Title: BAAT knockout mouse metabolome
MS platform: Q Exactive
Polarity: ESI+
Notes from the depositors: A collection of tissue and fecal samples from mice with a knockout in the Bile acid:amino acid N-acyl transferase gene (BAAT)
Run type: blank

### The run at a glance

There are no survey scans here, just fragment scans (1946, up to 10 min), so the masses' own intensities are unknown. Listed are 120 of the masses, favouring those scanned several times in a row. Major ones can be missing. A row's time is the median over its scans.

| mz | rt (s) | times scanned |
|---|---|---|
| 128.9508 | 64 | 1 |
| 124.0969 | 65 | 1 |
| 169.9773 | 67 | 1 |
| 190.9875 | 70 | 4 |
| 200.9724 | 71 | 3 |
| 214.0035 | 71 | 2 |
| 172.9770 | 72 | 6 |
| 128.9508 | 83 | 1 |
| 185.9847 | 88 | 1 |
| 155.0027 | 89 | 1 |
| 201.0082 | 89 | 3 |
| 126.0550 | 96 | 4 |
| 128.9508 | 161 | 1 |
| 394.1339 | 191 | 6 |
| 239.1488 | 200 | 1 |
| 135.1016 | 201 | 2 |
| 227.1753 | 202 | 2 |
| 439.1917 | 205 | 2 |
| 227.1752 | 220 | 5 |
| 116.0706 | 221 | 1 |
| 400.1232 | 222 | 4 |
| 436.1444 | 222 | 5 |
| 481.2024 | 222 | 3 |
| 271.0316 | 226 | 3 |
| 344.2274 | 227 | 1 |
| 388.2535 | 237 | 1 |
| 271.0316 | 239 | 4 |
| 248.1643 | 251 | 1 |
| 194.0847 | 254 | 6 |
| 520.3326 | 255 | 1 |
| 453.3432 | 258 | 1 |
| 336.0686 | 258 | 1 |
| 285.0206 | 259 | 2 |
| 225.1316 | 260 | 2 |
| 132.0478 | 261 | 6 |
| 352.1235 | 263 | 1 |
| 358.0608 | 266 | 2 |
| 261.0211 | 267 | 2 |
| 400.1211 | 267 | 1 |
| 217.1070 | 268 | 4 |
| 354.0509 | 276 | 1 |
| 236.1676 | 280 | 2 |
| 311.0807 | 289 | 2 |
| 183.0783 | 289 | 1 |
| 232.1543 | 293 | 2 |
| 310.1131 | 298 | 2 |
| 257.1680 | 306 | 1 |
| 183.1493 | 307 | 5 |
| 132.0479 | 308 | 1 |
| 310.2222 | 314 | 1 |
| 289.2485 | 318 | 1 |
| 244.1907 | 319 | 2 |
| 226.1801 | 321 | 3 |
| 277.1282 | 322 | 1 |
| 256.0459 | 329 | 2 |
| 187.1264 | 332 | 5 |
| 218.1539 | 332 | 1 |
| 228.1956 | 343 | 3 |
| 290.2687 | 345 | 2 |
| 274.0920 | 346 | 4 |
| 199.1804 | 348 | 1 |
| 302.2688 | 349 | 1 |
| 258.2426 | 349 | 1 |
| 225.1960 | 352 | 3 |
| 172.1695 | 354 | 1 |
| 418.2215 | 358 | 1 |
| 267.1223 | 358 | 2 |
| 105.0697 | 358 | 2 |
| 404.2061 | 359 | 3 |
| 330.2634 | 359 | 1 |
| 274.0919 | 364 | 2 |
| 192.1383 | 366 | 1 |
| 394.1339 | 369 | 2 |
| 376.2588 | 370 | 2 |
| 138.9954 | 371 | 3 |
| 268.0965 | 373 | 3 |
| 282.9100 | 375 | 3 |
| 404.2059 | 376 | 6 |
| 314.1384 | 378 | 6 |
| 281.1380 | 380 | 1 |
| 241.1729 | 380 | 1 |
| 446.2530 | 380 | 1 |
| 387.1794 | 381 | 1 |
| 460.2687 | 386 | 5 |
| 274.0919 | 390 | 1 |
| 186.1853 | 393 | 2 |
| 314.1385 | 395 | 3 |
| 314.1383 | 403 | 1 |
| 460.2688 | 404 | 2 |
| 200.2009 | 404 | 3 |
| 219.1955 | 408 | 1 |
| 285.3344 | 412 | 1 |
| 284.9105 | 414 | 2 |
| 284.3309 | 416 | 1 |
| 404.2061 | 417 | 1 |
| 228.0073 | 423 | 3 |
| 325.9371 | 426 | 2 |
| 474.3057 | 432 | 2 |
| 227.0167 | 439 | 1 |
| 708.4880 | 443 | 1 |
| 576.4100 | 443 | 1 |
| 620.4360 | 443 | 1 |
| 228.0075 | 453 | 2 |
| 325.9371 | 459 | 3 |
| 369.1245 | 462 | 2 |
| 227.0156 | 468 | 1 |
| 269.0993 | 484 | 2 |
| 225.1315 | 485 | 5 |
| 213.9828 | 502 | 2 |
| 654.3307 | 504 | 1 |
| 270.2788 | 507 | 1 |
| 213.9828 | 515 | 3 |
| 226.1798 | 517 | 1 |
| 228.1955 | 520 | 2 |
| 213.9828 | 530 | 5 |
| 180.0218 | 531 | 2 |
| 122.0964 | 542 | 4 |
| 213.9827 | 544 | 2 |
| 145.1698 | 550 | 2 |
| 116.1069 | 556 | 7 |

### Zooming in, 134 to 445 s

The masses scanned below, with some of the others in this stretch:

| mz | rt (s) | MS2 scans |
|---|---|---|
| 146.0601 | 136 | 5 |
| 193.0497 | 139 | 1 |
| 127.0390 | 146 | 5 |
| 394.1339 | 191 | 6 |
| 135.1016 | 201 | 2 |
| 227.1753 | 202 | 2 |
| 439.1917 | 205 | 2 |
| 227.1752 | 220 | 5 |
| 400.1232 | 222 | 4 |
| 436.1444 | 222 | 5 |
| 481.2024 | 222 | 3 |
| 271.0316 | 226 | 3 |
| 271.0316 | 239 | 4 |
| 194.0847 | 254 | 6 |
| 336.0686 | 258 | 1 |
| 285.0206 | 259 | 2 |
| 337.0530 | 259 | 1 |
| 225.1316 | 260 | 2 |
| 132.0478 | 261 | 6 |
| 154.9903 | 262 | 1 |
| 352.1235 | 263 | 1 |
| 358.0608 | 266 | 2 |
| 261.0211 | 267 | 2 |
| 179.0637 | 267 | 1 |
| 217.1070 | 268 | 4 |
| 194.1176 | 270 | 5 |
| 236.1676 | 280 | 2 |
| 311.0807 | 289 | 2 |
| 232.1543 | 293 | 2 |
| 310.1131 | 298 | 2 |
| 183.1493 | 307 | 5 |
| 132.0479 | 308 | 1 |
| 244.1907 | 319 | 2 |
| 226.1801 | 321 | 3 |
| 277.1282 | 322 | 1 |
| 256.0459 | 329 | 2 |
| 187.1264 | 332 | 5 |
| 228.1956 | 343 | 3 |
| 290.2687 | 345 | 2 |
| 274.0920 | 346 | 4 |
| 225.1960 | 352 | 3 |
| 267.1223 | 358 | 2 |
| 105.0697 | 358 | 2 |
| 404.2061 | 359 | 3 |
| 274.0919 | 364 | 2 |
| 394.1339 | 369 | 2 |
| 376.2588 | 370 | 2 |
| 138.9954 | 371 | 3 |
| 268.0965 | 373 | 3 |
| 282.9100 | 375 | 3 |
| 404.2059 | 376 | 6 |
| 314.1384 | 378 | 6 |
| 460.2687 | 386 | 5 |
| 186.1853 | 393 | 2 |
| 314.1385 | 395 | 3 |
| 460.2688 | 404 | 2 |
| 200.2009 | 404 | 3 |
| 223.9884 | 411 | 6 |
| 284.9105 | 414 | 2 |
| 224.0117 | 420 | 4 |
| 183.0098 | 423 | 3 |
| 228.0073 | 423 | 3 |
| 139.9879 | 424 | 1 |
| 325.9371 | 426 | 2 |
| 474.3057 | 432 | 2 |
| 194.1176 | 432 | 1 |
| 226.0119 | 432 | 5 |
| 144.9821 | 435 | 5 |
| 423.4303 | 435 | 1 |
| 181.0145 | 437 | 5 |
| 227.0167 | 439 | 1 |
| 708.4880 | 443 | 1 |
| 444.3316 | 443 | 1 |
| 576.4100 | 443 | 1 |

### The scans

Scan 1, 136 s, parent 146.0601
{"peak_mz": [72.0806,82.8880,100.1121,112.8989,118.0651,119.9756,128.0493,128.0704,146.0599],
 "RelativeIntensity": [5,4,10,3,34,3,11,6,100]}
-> Ion formula C9H8NO+; adduct and structure open.
Peaks: 118.0651 C8H8N+ loss of CO; 128.0493 C9H6N+ loss of H2O; 146.0599 C9H8NO+ precursor

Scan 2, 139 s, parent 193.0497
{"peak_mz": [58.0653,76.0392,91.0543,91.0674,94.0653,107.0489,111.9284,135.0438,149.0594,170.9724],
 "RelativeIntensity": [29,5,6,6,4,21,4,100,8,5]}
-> Ion formula C10H9O4+; adduct and structure open.
Peaks: 91.0543 C7H7+; 107.0489 C7H7O+ loss of C3H2O3; 135.0438 C8H7O2+ loss of C2H2O2; 149.0594 C9H9O2+ loss of CO2

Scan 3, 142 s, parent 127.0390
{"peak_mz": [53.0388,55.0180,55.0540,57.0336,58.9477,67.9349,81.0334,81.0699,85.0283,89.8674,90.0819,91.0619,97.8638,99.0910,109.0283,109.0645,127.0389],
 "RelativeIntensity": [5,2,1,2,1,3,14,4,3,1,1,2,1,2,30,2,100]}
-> Ion formula C6H7O3+; adduct and structure open. Class: Phenols.
Peaks: 53.0388 C4H5+ loss of C2H2O3; 55.0180 C3H3O+ loss of C3H4O2; 55.0540 C4H7+ loss of C2O3; 57.0336 C3H5O+ loss of C3H2O2; 81.0334 C5H5O+ loss of CH2O2; 85.0283 C4H5O2+ loss of C2H2O; 109.0283 C6H5O2+ loss of H2O; 127.0389 C6H7O3+ precursor

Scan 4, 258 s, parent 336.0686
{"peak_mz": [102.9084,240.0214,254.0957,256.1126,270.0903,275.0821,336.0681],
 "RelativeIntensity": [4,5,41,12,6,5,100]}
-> Ion C19H14NO3S+, likely [M+H]+ of C19H13NO3S; structure open.
Peaks: 254.0957 C19H12N+ loss of H2O3S; 256.1126 C19H14N+ loss of SO3; 270.0903 C19H12NO+ loss of H2O2S; 336.0681 C19H14NO3S+ precursor
Ranked candidates for C19H13NO3S [M+H]+: 2-phenanthridin-6-ylbenzenesulfonic acid, O=S(=O)(O)c1ccccc1-c1nc2ccccc2c2ccccc12, p=0.08; 3-benzo[b]quinolizin-5-ium-11-ylbenzenesulfonic acid, O=S(=O)([O-])c1cccc(-c2c3ccccc3c[n+]3ccccc23)c1, p=0.04; O=S(=O)(O)c1c2ccccc2c(-c2ccccn2)c2ccccc12 (in silico), p=0.03; something else, p=0.85

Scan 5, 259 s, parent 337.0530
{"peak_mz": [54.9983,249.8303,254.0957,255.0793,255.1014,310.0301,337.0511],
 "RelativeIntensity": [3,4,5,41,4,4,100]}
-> Tentative composition C19H13O4S+. This scan alone may not settle the call.
Peaks: 255.0793 C19H11O+ loss of H2O3S; 337.0511 C19H13O4S+ precursor
Ranked candidates for C19H12O4S [M+H]+: O=S1(=O)OC2(c3ccccc3Oc3ccccc32)c2ccccc21, p=0.18; something else, p=0.82

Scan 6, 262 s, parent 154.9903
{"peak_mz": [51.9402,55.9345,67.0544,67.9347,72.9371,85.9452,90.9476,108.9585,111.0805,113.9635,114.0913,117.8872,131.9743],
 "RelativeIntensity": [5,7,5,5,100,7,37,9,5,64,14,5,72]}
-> Reads as inorganic or metal-containing ion.

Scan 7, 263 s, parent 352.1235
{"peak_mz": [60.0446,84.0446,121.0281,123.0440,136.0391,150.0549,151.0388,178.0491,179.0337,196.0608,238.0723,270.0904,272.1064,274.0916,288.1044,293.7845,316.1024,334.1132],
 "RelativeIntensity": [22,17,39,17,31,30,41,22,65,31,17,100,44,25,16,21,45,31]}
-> Ion C13H22NO10+, likely [M+H]+ of C13H21NO10; structure open.
Peaks: 60.0446 C2H6NO+; 84.0446 C4H6NO+; 121.0281 C7H5O2+; 123.0440 C7H7O2+; 136.0391 C7H6NO2+; 150.0549 C8H8NO2+; 151.0388 C8H7O3+; 178.0491 C9H8NO3+; 179.0337 C9H7O4+; 274.0916 C11H16NO7+ loss of C2H6O3; 316.1024 C13H18NO8+ loss of 2 H2O; 334.1132 C13H20NO9+ loss of H2O
Ranked candidates for C13H21NO10 [M+H]+: N-Acetyl-9-O-acetylneuraminic acid, CC(=O)NC1C(O)CC(O)(C(=O)O)OC1C(O)C(O)COC(C)=O, p=0.24; 7-O-Acetyl-N-acetylneuraminic acid, CC(=O)NC1C(O)CC(O)(C(=O)O)OC1C(OC(C)=O)C(O)CO, p=0.11; CC(=O)NC1C(O)CC(O)(C(=O)O)OC1C(O)C(CO)OC(C)=O, p=0.04; something else, p=0.61

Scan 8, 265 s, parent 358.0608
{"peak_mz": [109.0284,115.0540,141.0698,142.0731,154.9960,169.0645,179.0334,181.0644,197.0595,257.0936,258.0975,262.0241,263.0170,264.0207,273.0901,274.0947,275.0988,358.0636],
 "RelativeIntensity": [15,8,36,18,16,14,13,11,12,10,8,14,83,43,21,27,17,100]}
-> Reads as metal adduct ion.

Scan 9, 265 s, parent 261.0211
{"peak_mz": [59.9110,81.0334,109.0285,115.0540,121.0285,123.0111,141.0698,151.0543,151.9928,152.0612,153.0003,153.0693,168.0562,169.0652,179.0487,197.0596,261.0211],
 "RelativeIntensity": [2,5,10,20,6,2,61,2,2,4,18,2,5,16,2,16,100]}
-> Ion C13H9O4S+, likely [M+H]+ of C13H8O4S; structure open.
Peaks: 81.0334 C5H5O+; 109.0285 C6H5O2+; 115.0540 C9H7+; 121.0285 C7H5O2+; 141.0698 C11H9+; 153.0003 C7H5O2S+; 169.0652 C12H9O+ loss of CO3S; 197.0596 C13H9O2+ loss of O2S; 261.0211 C13H9O4S+ precursor
Ranked candidates for C13H8O4S [M+H]+: O=C1Oc2ccccc2S(=O)(=O)c2ccccc21 (in silico), p=0.07; 3-hydroxy-10,10-dioxothioxanthen-9-one, O=C1c2ccccc2S(=O)(=O)c2cc(O)ccc21, p=0.06; O=C1c2ccccc2OS(=O)(=O)c2ccccc21 (in silico), p=0.05; 10,10-dioxophenoxathiine-3-carbaldehyde, O=Cc1ccc2c(c1)Oc1ccccc1S2(=O)=O, p=0.03; something else, p=0.79

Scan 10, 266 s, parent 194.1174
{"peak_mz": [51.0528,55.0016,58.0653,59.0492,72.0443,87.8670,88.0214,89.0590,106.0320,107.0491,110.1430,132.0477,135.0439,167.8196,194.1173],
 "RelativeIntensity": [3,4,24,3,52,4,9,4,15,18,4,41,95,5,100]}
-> Ion C11H16NO2+, likely [M+H]+ of C11H15NO2; structure open. This scan alone may not settle the call.
Peaks: 58.0653 C3H8N+; 72.0443 C3H6NO+; 107.0491 C7H7O+ loss of C4H9NO; 135.0439 C8H7O2+ loss of C3H9N; 194.1173 C11H16NO2+ precursor
Ranked candidates for C11H15NO2 [M+H]+: 2-phenyl-2-(propylamino)acetic acid, CCCNC(C(=O)O)c1ccccc1, p=0.18; Butyl 4-aminobenzoate, CCCCOC(=O)c1ccc(N)cc1, p=0.03; something else, p=0.79

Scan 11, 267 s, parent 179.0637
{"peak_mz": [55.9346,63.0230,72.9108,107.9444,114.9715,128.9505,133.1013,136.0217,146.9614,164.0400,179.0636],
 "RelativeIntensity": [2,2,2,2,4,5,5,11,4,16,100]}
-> Ion C9H11N2S+, likely [M+H]+ of C9H10N2S; structure open.
Peaks: 63.0230 C5H3+; 136.0217 C7H6NS+ loss of C2H5N; 164.0400 C8H8N2S+•; 179.0636 C9H11N2S+ precursor
Ranked candidates for C9H10N2S [M+H]+: N,N-dimethyl-1,3-benzothiazol-2-amine, CN(C)c1nc2ccccc2s1, p=0.50; something else, p=0.50

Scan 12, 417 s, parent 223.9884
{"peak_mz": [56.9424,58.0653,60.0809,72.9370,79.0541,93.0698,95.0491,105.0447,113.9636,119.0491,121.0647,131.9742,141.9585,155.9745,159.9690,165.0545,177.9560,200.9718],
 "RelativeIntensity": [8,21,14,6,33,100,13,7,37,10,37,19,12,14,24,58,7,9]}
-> Reads as inorganic or metal-containing ion. This scan alone may not settle the call.

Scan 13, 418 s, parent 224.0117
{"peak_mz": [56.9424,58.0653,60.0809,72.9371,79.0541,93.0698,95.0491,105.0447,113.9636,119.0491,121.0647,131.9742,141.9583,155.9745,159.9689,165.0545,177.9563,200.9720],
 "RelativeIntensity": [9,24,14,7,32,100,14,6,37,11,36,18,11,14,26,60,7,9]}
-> Low-mass fragments fit 105.0447 C6H5N2+.

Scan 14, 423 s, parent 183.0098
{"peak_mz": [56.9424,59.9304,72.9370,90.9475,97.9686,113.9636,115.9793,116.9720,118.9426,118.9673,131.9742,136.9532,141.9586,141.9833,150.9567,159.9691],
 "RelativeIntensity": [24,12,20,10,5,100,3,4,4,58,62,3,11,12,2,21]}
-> Reads as inorganic or metal-containing ion.

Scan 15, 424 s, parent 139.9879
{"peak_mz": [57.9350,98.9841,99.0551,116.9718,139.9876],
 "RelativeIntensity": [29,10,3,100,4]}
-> Reads as inorganic or metal-containing ion.

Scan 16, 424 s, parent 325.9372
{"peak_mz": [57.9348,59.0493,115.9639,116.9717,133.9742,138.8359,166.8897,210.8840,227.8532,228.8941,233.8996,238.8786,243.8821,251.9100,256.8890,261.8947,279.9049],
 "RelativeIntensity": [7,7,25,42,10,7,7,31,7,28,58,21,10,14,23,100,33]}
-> Reads as inorganic or metal-containing ion.

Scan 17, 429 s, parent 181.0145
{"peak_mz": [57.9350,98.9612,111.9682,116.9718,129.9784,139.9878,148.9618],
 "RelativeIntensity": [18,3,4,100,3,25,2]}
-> Reads as inorganic or metal-containing ion.

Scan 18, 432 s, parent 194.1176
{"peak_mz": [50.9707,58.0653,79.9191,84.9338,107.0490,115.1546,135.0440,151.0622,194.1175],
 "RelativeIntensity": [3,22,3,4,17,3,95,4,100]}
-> [M]+ of C11H16NO2; best candidate, uncertain: (4-carboxyphenyl)methyl-trimethylazanium, C[N+](C)(C)Cc1ccc(C(=O)O)cc1.
Peaks: 58.0653 C3H8N+; 107.0490 C7H7O+ loss of C4H9NO; 135.0440 C8H7O2+ loss of C3H9N; 194.1175 C11H16NO2+ precursor
Ranked candidates for C11H16NO2 [M]+: (4-carboxyphenyl)methyl-trimethylazanium, C[N+](C)(C)Cc1ccc(C(=O)O)cc1, p=0.57; (3-carboxyphenyl)methyl-trimethylazanium, C[N+](C)(C)Cc1cccc(C(=O)O)c1, p=0.06; something else, p=0.37

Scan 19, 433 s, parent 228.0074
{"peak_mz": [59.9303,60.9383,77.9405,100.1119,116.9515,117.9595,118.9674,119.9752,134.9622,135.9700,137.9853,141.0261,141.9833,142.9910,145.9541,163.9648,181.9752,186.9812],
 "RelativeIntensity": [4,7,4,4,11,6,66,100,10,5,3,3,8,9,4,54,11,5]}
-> Reads as inorganic or metal-containing ion.

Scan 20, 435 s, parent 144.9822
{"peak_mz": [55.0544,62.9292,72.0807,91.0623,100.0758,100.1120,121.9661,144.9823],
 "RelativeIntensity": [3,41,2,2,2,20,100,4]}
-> Reads as inorganic or metal-containing ion. This scan alone may not settle the call.

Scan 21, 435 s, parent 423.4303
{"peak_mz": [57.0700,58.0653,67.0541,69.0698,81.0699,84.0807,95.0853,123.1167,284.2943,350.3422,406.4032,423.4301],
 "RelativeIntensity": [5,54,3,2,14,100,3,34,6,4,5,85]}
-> Likely N-(2,2,6,6-tetramethylpiperidin-4-yl)octadecanamide, CCCCCCCCCCCCCCCCCC(=O)NC1CC(C)(C)NC(C)(C)C1 or a close isomer (C27H54N2O, [M+H]+). Class: Fatty Acyls.
Peaks: 57.0700 C4H9+; 58.0653 C3H8N+; 81.0699 C6H9+; 84.0807 C5H10N+; 123.1167 C9H15+; 284.2943 C18H38NO+; 406.4032 C27H52NO+ loss of NH3; 423.4301 C27H55N2O+ precursor

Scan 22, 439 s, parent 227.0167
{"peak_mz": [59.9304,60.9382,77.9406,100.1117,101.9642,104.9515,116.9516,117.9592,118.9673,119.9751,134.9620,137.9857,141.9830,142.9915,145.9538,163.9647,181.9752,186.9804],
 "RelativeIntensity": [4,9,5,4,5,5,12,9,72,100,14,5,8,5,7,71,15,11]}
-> Reads as inorganic or metal-containing ion.

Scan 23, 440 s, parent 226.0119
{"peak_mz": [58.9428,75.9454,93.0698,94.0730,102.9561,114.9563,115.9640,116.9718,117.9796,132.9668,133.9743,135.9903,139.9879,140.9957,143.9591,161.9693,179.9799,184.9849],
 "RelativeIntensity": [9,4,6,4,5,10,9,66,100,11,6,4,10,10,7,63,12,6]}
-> Reads as inorganic or metal-containing ion.

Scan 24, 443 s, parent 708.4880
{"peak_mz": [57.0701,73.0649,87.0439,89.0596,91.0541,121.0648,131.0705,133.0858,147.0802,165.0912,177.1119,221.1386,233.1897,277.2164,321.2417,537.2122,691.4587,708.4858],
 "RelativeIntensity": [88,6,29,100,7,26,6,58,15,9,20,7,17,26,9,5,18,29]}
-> Likely Octoxynol-11, CC(C)(C)CC(C)(C)c1ccc(OCCOCCOCCOCCOCCOCCOCCOCCOCCOCCOCCO)cc1 (C36H66O12, [M+NH4]+). Class: Benzene and substituted derivatives.
Peaks: 57.0701 C4H9+ (piece *C(C)(C)C); 73.0649 C4H9O+; 87.0439 C4H7O2+; 89.0596 C4H9O2+ (piece *CCOCCO); 91.0541 C7H7+; 121.0648 C8H9O+; 131.0705 C6H11O3+; 133.0858 C6H13O3+ (piece *CCOCCOCCO); 147.0802 C10H11O+; 165.0912 C10H13O2+; 177.1119 C8H17O4+ (piece *CCOCCOCCOCCO); 221.1386 C10H21O5+ (piece *CCOCCOCCOCCOCCO); 233.1897 C16H25O+ (piece *CCOc1ccc(C(C)(C)CC(C)(C)C)cc1); 277.2164 C18H29O2+ (piece *CCOCCOc1ccc(C(C)(C)CC(C)(C)C)cc1); 321.2417 C20H33O3+ (piece *CCOCCOCCOc1ccc(C(C)(C)CC(C)(C)C)cc1); 708.4858 C36H70NO12+ precursor
Ranked candidates for C36H66O12 [M+NH4]+: Octoxynol-11, CC(C)(C)CC(C)(C)c1ccc(OCCOCCOCCOCCOCCOCCOCCOCCOCCOCCOCCO)cc1, p=0.74; CCCCCCCCc1ccc(OCCOCCOCCOCCOCCOCCOCCOCCOCCOCCOCCO)cc1, p=0.03; something else, p=0.23

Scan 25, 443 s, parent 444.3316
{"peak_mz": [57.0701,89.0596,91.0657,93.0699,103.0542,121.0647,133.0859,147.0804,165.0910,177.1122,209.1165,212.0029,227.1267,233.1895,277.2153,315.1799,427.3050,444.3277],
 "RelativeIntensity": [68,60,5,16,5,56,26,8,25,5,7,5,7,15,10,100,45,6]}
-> Likely CC(C)(C)CC(C)(C)c1ccc(OCCOCCOCCOCCOCCO)cc1 (C24H42O6, [M+NH4]+). Class: Benzene and substituted derivatives.
Peaks: 57.0701 C4H9+ (piece *C(C)(C)C); 93.0699 C7H9+; 103.0542 C8H7+; 121.0647 C8H9O+; 147.0804 C10H11O+; 165.0910 C10H13O2+; 209.1165 C12H17O3+; 227.1267 C12H19O4+; 233.1895 C16H25O+ (piece *CCOc1ccc(C(C)(C)CC(C)(C)C)cc1); 315.1799 C16H27O6+ (piece *c1ccc(OCCOCCOCCOCCOCCO)cc1); 427.3050 C24H43O6+ loss of NH3; 444.3277 C24H46NO6+ precursor
Ranked candidates for C24H42O6 [M+NH4]+: CC(C)(C)CC(C)(C)c1ccc(OCCOCCOCCOCCOCCO)cc1, p=0.77; something else, p=0.23

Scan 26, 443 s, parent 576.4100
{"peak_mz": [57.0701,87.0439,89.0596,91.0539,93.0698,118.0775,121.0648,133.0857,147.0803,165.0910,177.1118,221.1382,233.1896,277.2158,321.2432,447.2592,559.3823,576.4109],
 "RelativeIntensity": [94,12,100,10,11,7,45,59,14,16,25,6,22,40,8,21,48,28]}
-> [M+NH4]+ of C30H54O9; best candidate, uncertain: Anapoe-X-114, CC(C)(C)CC(C)(C)c1ccc(OCCOCCOCCOCCOCCOCCOCCOCCO)cc1.
Peaks: 57.0701 C4H9+; 87.0439 C4H7O2+; 89.0596 C4H9O2+; 91.0539 C7H7+; 93.0698 C7H9+; 121.0648 C8H9O+; 133.0857 C6H13O3+; 147.0803 C10H11O+; 165.0910 C10H13O2+; 177.1118 C8H17O4+; 221.1382 C10H21O5+; 233.1896 C16H25O+; 277.2158 C18H29O2+; 447.2592 C22H39O9+; 559.3823 C30H55O9+ loss of NH3; 576.4109 C30H58NO9+ precursor
Ranked candidates for C30H54O9 [M+NH4]+: Anapoe-X-114, CC(C)(C)CC(C)(C)c1ccc(OCCOCCOCCOCCOCCOCCOCCOCCO)cc1, p=0.53; CCCCCCCCc1ccc(OCCOCCOCCOCCOCCOCCOCCOCCO)cc1, p=0.11; something else, p=0.36

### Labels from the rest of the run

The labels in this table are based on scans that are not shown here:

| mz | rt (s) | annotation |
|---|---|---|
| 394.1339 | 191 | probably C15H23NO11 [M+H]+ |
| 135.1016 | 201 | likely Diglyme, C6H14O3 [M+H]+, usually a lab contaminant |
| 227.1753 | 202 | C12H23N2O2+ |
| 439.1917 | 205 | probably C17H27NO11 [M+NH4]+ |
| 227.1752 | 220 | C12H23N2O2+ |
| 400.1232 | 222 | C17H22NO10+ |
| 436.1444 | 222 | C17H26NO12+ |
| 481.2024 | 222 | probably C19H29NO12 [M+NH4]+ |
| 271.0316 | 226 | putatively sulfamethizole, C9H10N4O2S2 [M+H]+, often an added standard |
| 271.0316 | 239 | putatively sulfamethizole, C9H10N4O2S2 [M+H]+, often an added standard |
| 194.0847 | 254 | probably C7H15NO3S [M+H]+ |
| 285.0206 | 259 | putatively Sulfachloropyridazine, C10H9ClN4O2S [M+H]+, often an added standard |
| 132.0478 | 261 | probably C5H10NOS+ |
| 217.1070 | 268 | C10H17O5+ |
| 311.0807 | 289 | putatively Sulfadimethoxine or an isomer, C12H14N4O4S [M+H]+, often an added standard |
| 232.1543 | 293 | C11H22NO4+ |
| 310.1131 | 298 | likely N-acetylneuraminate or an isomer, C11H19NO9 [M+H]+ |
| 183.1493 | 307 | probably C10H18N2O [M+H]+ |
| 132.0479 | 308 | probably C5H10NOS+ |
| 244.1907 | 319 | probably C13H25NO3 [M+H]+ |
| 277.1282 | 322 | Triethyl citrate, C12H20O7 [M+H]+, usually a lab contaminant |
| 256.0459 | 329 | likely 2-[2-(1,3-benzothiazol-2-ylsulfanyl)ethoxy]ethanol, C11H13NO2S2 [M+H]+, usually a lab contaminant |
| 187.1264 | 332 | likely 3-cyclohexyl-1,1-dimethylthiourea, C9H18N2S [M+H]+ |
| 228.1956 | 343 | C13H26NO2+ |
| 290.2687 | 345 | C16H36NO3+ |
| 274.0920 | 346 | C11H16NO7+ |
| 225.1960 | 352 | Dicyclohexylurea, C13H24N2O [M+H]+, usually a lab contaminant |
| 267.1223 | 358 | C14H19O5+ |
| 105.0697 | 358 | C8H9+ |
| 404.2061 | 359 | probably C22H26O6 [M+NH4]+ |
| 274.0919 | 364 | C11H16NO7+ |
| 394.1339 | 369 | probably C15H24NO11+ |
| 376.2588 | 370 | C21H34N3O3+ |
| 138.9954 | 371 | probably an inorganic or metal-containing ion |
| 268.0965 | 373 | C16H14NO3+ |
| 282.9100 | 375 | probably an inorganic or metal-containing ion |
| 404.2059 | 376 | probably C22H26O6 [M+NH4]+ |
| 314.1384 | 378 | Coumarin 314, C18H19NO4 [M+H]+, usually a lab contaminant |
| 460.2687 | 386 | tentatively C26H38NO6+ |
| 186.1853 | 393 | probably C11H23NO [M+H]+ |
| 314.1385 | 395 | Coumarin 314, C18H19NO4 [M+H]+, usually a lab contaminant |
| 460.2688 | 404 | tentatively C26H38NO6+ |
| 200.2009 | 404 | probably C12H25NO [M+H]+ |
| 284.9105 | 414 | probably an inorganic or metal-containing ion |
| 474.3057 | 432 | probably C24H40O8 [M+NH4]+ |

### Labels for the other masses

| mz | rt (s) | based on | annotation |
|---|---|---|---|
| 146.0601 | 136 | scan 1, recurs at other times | C9H8NO+ (perhaps background, or a peak's tail) |
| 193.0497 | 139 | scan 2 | C10H9O4+ |
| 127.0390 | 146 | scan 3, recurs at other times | C6H7O3+ (perhaps background, or a peak's tail) |
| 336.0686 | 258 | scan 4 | probably C19H13NO3S [M+H]+ |
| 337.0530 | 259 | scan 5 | tentatively C19H13O4S+ |
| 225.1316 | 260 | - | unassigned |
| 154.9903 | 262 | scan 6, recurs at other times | probably an inorganic or metal-containing ion (perhaps background, or a peak's tail) |
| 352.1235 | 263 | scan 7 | probably C13H21NO10 [M+H]+ |
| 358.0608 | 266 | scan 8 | probably a metal adduct ion |
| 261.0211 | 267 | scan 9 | probably C13H8O4S [M+H]+ |
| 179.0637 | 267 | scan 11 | probably C9H10N2S [M+H]+ |
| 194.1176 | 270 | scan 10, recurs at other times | probably C11H15NO2 [M+H]+ (perhaps background, or a peak's tail) |
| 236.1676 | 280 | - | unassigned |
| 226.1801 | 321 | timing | probably [M+H-H2O]+ of the molecule that gives 244.1907 (C13H25NO3) |
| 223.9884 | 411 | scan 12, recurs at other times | probably an inorganic or metal-containing ion (perhaps background, or a peak's tail) |
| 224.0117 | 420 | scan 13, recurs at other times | unassigned (perhaps background, or a peak's tail) |
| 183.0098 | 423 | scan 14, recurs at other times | probably an inorganic or metal-containing ion (perhaps background, or a peak's tail) |
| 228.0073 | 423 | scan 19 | probably an inorganic or metal-containing ion |
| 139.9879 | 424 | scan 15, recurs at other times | probably an inorganic or metal-containing ion (perhaps background, or a peak's tail) |
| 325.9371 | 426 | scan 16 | probably an inorganic or metal-containing ion |
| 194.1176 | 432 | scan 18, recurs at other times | tentatively (4-carboxyphenyl)methyl-trimethylazanium, C11H16NO2 [M]+, usually a lab contaminant (perhaps background, or a peak's tail) |
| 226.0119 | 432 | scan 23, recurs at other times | probably an inorganic or metal-containing ion (perhaps background, or a peak's tail) |
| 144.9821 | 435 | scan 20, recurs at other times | probably an inorganic or metal-containing ion (perhaps background, or a peak's tail) |
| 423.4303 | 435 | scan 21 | likely N-(2,2,6,6-tetramethylpiperidin-4-yl)octadecanamide or an isomer, C27H54N2O [M+H]+, usually a lab contaminant |
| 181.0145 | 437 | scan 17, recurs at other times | probably an inorganic or metal-containing ion (perhaps background, or a peak's tail) |
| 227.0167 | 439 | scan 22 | probably an inorganic or metal-containing ion |
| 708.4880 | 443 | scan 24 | likely Octoxynol-11, C36H66O12 [M+NH4]+, usually a lab contaminant |
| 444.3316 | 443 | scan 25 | likely CC(C)(C)CC(C)(C)c1ccc(OCCOCCOCCOCCOCCO)cc1, C24H42O6 [M+NH4]+, usually a lab contaminant |
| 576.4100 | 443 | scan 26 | tentatively Anapoe-X-114, C30H54O9 [M+NH4]+, usually a lab contaminant |

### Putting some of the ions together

- At 319 s, 2 masses probably come from one molecule, C13H25NO3: 244.1907 [M+H]+ and 226.1801 [M+H-H2O]+.